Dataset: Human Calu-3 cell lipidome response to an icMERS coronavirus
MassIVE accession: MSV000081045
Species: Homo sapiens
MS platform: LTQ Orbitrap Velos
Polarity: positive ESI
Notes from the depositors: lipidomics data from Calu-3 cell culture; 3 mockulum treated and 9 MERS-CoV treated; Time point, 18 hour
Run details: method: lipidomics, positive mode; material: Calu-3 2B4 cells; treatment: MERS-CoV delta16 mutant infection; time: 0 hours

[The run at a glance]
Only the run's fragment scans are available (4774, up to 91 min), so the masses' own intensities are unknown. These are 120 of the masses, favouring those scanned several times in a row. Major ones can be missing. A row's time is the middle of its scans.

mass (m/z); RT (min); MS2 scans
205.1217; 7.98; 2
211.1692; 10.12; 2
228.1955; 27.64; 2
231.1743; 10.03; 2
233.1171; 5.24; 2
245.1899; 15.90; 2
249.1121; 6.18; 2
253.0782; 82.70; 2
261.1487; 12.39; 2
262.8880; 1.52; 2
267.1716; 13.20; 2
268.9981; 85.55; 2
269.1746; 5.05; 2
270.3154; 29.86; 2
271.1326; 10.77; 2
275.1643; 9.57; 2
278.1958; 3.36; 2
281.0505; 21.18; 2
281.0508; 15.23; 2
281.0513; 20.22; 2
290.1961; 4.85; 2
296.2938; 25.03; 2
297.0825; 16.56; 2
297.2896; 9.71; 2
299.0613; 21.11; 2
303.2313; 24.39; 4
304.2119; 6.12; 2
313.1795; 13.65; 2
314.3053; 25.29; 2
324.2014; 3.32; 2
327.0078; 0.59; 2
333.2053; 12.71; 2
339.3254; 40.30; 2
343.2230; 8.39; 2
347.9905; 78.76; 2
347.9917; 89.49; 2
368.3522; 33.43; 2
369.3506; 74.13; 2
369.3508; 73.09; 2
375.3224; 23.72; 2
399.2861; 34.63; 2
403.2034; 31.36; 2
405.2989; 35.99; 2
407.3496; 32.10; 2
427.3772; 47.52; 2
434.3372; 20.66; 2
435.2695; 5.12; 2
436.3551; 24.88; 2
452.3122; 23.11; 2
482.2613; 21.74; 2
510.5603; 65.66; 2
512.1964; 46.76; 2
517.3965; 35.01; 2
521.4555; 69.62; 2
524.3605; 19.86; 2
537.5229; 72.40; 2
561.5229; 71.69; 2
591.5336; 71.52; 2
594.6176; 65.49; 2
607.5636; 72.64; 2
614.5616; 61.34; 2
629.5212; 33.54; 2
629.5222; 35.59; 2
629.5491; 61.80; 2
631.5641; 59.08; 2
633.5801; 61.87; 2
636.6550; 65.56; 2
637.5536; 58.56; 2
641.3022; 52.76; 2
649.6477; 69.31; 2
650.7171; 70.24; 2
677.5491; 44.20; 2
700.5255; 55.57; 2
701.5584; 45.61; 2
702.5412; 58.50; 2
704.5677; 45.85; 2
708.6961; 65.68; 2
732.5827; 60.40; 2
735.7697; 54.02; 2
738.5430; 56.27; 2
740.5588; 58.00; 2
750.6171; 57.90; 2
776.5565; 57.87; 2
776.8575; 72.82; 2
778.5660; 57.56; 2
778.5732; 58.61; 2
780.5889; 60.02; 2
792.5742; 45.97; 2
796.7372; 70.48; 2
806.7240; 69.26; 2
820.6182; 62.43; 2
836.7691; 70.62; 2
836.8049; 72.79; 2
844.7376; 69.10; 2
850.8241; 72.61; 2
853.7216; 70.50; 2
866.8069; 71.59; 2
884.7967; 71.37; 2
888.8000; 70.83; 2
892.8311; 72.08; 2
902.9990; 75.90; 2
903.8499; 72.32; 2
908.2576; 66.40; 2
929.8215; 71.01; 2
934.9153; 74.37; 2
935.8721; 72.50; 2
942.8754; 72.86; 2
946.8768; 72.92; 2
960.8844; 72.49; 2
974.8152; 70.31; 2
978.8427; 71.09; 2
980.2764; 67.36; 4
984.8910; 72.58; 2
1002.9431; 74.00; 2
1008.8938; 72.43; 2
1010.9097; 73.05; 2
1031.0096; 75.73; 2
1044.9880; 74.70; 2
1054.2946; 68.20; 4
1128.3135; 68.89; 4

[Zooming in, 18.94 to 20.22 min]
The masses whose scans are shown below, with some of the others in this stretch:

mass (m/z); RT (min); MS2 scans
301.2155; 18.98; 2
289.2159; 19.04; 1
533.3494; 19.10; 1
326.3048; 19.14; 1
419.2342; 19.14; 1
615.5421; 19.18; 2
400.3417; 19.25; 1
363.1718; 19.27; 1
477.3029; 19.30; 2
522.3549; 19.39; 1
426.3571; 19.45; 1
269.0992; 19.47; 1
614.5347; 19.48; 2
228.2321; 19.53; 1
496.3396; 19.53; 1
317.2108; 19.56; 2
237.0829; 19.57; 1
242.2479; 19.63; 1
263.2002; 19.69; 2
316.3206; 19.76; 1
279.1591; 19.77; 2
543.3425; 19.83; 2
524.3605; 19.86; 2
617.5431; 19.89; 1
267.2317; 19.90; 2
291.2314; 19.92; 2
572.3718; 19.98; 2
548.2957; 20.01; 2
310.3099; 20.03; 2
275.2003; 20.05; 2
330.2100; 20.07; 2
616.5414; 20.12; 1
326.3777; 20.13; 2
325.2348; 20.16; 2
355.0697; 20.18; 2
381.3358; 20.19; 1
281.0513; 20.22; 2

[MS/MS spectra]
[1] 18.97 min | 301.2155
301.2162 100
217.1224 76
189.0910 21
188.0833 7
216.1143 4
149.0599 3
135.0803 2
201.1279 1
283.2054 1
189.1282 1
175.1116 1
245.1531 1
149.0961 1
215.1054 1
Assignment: Ion formula C20H29O2+; adduct and structure open.
Assigned peaks: m/z 189.0910 C12H13O2+; m/z 217.1224 C14H17O2+; m/z 301.2162 C20H29O2+ precursor

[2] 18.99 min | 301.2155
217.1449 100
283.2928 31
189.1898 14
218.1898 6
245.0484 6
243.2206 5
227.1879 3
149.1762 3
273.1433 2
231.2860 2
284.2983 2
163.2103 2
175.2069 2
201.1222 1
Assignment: Ion formula C20H29O2+; adduct and structure open. A better scan would help confirm this. Some main peaks are unassigned, so the spectrum may be mixed.

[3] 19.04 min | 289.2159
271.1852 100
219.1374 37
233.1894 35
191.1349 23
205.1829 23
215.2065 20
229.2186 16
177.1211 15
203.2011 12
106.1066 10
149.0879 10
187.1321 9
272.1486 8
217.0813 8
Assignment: Ion formula probably C19H29O2+. Some main peaks are unassigned, so the spectrum may be mixed.

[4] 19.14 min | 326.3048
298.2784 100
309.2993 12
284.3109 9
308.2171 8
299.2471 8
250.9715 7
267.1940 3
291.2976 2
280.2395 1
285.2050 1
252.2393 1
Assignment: Ion formula C20H40NO2+; adduct and structure open. Some main peaks are unassigned, so the spectrum may be mixed.

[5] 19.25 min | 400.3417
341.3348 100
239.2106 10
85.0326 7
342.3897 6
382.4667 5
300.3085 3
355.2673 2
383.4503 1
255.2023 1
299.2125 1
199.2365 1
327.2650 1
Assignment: Ion formula C23H46NO4+; adduct and structure open. A better scan would help confirm this. Some main peaks are unassigned, so the spectrum may be mixed.

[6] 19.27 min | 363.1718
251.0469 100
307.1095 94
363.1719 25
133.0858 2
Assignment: Likely formula C20H27O4P ([M+H]+, ion C20H28O4P+). Class: Organic phosphoric acids and derivatives.
Assigned peaks: m/z 251.0469 C12H12O4P+; m/z 307.1095 C16H20O4P+; m/z 363.1719 C20H28O4P+ precursor
Structure candidates for C20H27O4P [M+H]+, most likely first: bis(4-tert-butylphenyl) hydrogen phosphate, CC(C)(C)c1ccc(OP(=O)(O)Oc2ccc(C(C)(C)C)cc2)cc1 0.28; bis(2-tert-butylphenyl) hydrogen phosphate, CC(C)(C)c1ccccc1OP(=O)(O)Oc1ccccc1C(C)(C)C 0.08; something else 0.64

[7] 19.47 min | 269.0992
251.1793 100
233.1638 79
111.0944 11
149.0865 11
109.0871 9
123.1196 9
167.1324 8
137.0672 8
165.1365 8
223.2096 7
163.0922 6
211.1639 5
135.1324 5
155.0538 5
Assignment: Ion formula probably C17H17OS+. A better scan would help confirm this. Some main peaks are unassigned, so the spectrum may be mixed.

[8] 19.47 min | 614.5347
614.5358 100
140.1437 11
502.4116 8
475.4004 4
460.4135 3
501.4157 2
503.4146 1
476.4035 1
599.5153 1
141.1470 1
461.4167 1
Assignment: Ion formula probably C36H72NO6+. A better scan would help confirm this.
Assigned peaks: m/z 475.4004 C27H55O6+; m/z 501.4157 C29H57O6+; m/z 502.4116 C28H56NO6+; m/z 614.5358 C36H72NO6+ precursor

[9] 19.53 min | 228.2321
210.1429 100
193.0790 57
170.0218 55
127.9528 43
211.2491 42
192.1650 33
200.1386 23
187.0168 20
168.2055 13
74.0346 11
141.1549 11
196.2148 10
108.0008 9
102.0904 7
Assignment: Ion formula probably C14H30NO+. A better scan would help confirm this. Some main peaks are unassigned, so the spectrum may be mixed.

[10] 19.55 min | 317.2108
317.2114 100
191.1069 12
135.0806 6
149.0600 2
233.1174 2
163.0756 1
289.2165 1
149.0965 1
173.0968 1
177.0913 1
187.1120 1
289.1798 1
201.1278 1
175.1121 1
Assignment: Ion formula C20H29O3+; adduct and structure open.
Assigned peaks: m/z 135.0806 C9H11O+; m/z 149.0600 C9H9O2+; m/z 149.0965 C10H13O+; m/z 163.0756 C10H11O2+; m/z 173.0968 C12H13O+; m/z 175.1121 C12H15O+; m/z 177.0913 C11H13O2+; m/z 187.1120 C13H15O+; m/z 191.1069 C12H15O2+; m/z 201.1278 C14H17O+; m/z 233.1174 C14H17O3+; m/z 289.1798 C18H25O3+; m/z 289.2165 C19H29O2+; m/z 317.2114 C20H29O3+ precursor

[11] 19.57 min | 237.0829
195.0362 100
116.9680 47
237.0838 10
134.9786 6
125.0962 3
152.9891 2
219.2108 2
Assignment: Reads as inorganic or metal-containing ion.

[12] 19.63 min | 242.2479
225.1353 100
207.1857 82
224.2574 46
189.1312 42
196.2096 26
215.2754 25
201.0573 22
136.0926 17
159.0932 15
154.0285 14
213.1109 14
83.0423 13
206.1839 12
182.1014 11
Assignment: Ion formula probably C15H32NO+. A better scan would help confirm this. Some main peaks are unassigned, so the spectrum may be mixed.

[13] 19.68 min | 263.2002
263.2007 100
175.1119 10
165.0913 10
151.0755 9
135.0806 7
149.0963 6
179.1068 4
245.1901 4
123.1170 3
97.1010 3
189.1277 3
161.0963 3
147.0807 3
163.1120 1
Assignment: Ion formula C17H27O2+; adduct and structure open.
Assigned peaks: m/z 97.1010 C7H13+; m/z 123.1170 C9H15+; m/z 135.0806 C9H11O+; m/z 147.0807 C10H11O+; m/z 149.0963 C10H13O+; m/z 151.0755 C9H11O2+; m/z 161.0963 C11H13O+; m/z 163.1120 C11H15O+; m/z 165.0913 C10H13O2+; m/z 175.1119 C12H15O+; m/z 179.1068 C11H15O2+; m/z 189.1277 C13H17O+; m/z 245.1901 C17H25O+; m/z 263.2007 C17H27O2+ precursor

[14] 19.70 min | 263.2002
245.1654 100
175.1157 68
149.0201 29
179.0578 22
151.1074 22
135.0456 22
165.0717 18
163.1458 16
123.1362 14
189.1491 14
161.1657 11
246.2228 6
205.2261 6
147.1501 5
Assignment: Ion formula C17H27O2+; adduct and structure open. A better scan would help confirm this. Some main peaks are unassigned, so the spectrum may be mixed.

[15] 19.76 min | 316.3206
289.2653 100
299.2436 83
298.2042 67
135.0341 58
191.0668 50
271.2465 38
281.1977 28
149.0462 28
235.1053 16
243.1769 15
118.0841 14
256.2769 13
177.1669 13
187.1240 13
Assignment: Ion formula probably C19H42NO2+. Some main peaks are unassigned, so the spectrum may be mixed.

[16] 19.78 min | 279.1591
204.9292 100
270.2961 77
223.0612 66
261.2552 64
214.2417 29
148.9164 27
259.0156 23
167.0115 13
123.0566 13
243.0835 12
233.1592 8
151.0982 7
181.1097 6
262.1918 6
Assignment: Ion formula C16H23O4+; adduct and structure open. A better scan would help confirm this. Some main peaks are unassigned, so the spectrum may be mixed.

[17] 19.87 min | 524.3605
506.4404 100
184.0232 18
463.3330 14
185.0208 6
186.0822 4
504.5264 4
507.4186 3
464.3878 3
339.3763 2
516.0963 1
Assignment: Ion formula probably C26H53NO7P+. The selected precursor is its M+2 isotope peak.

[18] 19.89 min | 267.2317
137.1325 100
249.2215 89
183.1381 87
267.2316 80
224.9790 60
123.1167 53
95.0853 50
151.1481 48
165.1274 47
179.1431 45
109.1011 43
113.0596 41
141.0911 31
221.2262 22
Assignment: Likely formula C17H30O2 ([M+H]+, ion C17H31O2+).
Assigned peaks: m/z 95.0853 C7H11+; m/z 109.1011 C8H13+; m/z 113.0596 C6H9O2+; m/z 123.1167 C9H15+; m/z 137.1325 C10H17+; m/z 141.0911 C8H13O2+; m/z 151.1481 C11H19+; m/z 165.1274 C11H17O+; m/z 179.1431 C12H19O+; m/z 183.1381 C11H19O2+; m/z 221.2262 C16H29+; m/z 249.2215 C17H29O+; m/z 267.2316 C17H31O2+ precursor
Structure candidates for C17H30O2 [M+H]+, most likely first: 4-dodecyl-2-methyl-2H-furan-5-one, CCCCCCCCCCCCC1=CC(C)OC1=O 0.22; Capensifuranone, CCCC(C)CC(C)CC(C)C1OC(=O)C(C)=C1C 0.07; 2-heptyl-4-hexyl-2H-furan-5-one, CCCCCCCC1C=C(CCCCCC)C(=O)O1 0.06; something else 0.65

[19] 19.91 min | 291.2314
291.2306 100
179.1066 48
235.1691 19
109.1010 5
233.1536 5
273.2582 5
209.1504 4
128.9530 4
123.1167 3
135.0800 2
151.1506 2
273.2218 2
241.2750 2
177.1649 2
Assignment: Ion formula C19H31O2+; adduct and structure open.
Assigned peaks: m/z 109.1010 C8H13+; m/z 123.1167 C9H15+; m/z 135.0800 C9H11O+; m/z 179.1066 C11H15O2+; m/z 233.1536 C15H21O2+; m/z 235.1691 C15H23O2+; m/z 273.2218 C19H29O+; m/z 291.2306 C19H31O2+ precursor

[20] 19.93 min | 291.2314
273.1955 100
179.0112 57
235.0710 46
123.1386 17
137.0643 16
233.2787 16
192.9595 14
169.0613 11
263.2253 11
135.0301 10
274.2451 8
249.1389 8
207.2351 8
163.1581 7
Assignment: Ion formula C19H31O2+; adduct and structure open. A better scan would help confirm this. Some main peaks are unassigned, so the spectrum may be mixed.

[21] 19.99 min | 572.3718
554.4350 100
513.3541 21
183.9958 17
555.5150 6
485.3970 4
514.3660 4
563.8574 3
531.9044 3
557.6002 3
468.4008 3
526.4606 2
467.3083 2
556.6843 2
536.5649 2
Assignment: Ion formula C30H55NO7P+; adduct and structure open. A better scan would help confirm this. Some main peaks are unassigned, so the spectrum may be mixed.

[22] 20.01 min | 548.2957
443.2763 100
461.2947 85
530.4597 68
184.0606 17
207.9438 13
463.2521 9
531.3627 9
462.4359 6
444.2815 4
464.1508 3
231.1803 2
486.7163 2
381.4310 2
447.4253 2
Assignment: Ion formula C24H48NNaO9P+; adduct and structure open. A better scan would help confirm this.

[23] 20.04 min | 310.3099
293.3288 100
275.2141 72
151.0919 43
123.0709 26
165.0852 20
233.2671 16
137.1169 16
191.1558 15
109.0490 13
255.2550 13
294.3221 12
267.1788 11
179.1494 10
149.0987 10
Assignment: Ion formula probably C20H40NO+. Some main peaks are unassigned, so the spectrum may be mixed.

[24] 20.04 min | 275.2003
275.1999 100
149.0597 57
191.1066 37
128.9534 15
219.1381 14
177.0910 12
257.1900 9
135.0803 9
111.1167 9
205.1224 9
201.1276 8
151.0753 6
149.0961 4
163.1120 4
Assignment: Ion formula C18H27O2+; adduct and structure open.
Assigned peaks: m/z 111.1167 C8H15+; m/z 135.0803 C9H11O+; m/z 149.0597 C9H9O2+; m/z 149.0961 C10H13O+; m/z 151.0753 C9H11O2+; m/z 163.1120 C11H15O+; m/z 177.0910 C11H13O2+; m/z 191.1066 C12H15O2+; m/z 201.1276 C14H17O+; m/z 205.1224 C13H17O2+; m/z 219.1381 C14H19O2+; m/z 257.1900 C18H25O+; m/z 275.1999 C18H27O2+ precursor

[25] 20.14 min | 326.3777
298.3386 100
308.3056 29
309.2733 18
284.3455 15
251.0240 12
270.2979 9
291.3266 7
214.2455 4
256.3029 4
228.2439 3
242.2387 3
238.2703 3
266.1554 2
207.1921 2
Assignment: Ion formula probably C22H48N+. Some main peaks are unassigned, so the spectrum may be mixed.

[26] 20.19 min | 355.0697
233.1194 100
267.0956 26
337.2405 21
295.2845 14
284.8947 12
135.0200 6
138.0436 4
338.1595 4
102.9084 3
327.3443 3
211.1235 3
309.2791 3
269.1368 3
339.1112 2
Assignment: Reads as siloxane background ion. A better scan would help confirm this.

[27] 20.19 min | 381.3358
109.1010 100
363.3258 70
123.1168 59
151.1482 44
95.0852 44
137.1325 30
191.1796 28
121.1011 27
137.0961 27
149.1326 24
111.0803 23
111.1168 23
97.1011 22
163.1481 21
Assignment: Likely formula C24H44O3 ([M+H]+, ion C24H45O3+).
Assigned peaks: m/z 95.0852 C7H11+; m/z 97.1011 C7H13+; m/z 109.1010 C8H13+; m/z 111.0803 C7H11O+; m/z 111.1168 C8H15+; m/z 121.1011 C9H13+; m/z 123.1168 C9H15+; m/z 137.0961 C9H13O+; m/z 137.1325 C10H17+; m/z 149.1326 C11H17+; m/z 151.1482 C11H19+; m/z 163.1481 C12H19+; m/z 191.1796 C14H23+; m/z 363.3258 C24H43O2+

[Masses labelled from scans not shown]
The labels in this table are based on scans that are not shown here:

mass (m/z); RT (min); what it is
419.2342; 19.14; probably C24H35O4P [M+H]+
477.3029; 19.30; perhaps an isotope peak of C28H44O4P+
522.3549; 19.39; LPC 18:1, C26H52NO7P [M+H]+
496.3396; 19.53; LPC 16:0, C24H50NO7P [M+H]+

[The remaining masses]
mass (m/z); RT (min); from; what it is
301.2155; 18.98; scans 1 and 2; C20H29O2+
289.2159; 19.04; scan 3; tentatively C19H29O2+ (the spectrum may be mixed)
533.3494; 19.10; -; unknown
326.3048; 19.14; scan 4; probably C20H40NO2+ (the spectrum may be mixed)
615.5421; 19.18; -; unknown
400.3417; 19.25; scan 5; probably C23H46NO4+ (the spectrum may be mixed)
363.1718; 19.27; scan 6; probably C20H27O4P [M+H]+
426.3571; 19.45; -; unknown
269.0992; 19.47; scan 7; tentatively C17H17OS+ (the spectrum may be mixed)
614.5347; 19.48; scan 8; tentatively C36H72NO6+
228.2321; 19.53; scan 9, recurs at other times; tentatively C14H30NO+ (the spectrum may be mixed) (perhaps background, or a peak's tail)
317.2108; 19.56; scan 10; C20H29O3+
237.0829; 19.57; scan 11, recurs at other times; probably an inorganic or metal-containing ion (perhaps background, or a peak's tail)
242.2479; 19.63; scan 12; tentatively C15H32NO+ (the spectrum may be mixed)
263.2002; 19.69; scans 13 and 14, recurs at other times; C17H27O2+ (perhaps background, or a peak's tail)
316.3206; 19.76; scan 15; tentatively C19H42NO2+ (the spectrum may be mixed)
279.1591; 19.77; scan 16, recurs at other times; probably C16H23O4+ (the spectrum may be mixed) (perhaps background, or a peak's tail)
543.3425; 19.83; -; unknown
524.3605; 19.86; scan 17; perhaps an isotope peak of C26H53NO7P+
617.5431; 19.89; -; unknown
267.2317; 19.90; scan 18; probably C17H30O2 [M+H]+
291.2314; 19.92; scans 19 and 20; C19H31O2+
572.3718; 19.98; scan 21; probably C30H55NO7P+ (the spectrum may be mixed)
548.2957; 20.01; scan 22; probably C24H48NNaO9P+
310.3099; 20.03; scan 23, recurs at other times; tentatively C20H40NO+ (the spectrum may be mixed) (perhaps background, or a peak's tail)
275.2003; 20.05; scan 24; C18H27O2+
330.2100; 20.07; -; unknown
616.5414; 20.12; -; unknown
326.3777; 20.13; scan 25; tentatively C22H48N+ (the spectrum may be mixed)
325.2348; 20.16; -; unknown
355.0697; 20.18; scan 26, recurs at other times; probably a siloxane background ion (perhaps background, or a peak's tail)
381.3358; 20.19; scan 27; probably C24H44O3 [M+H]+
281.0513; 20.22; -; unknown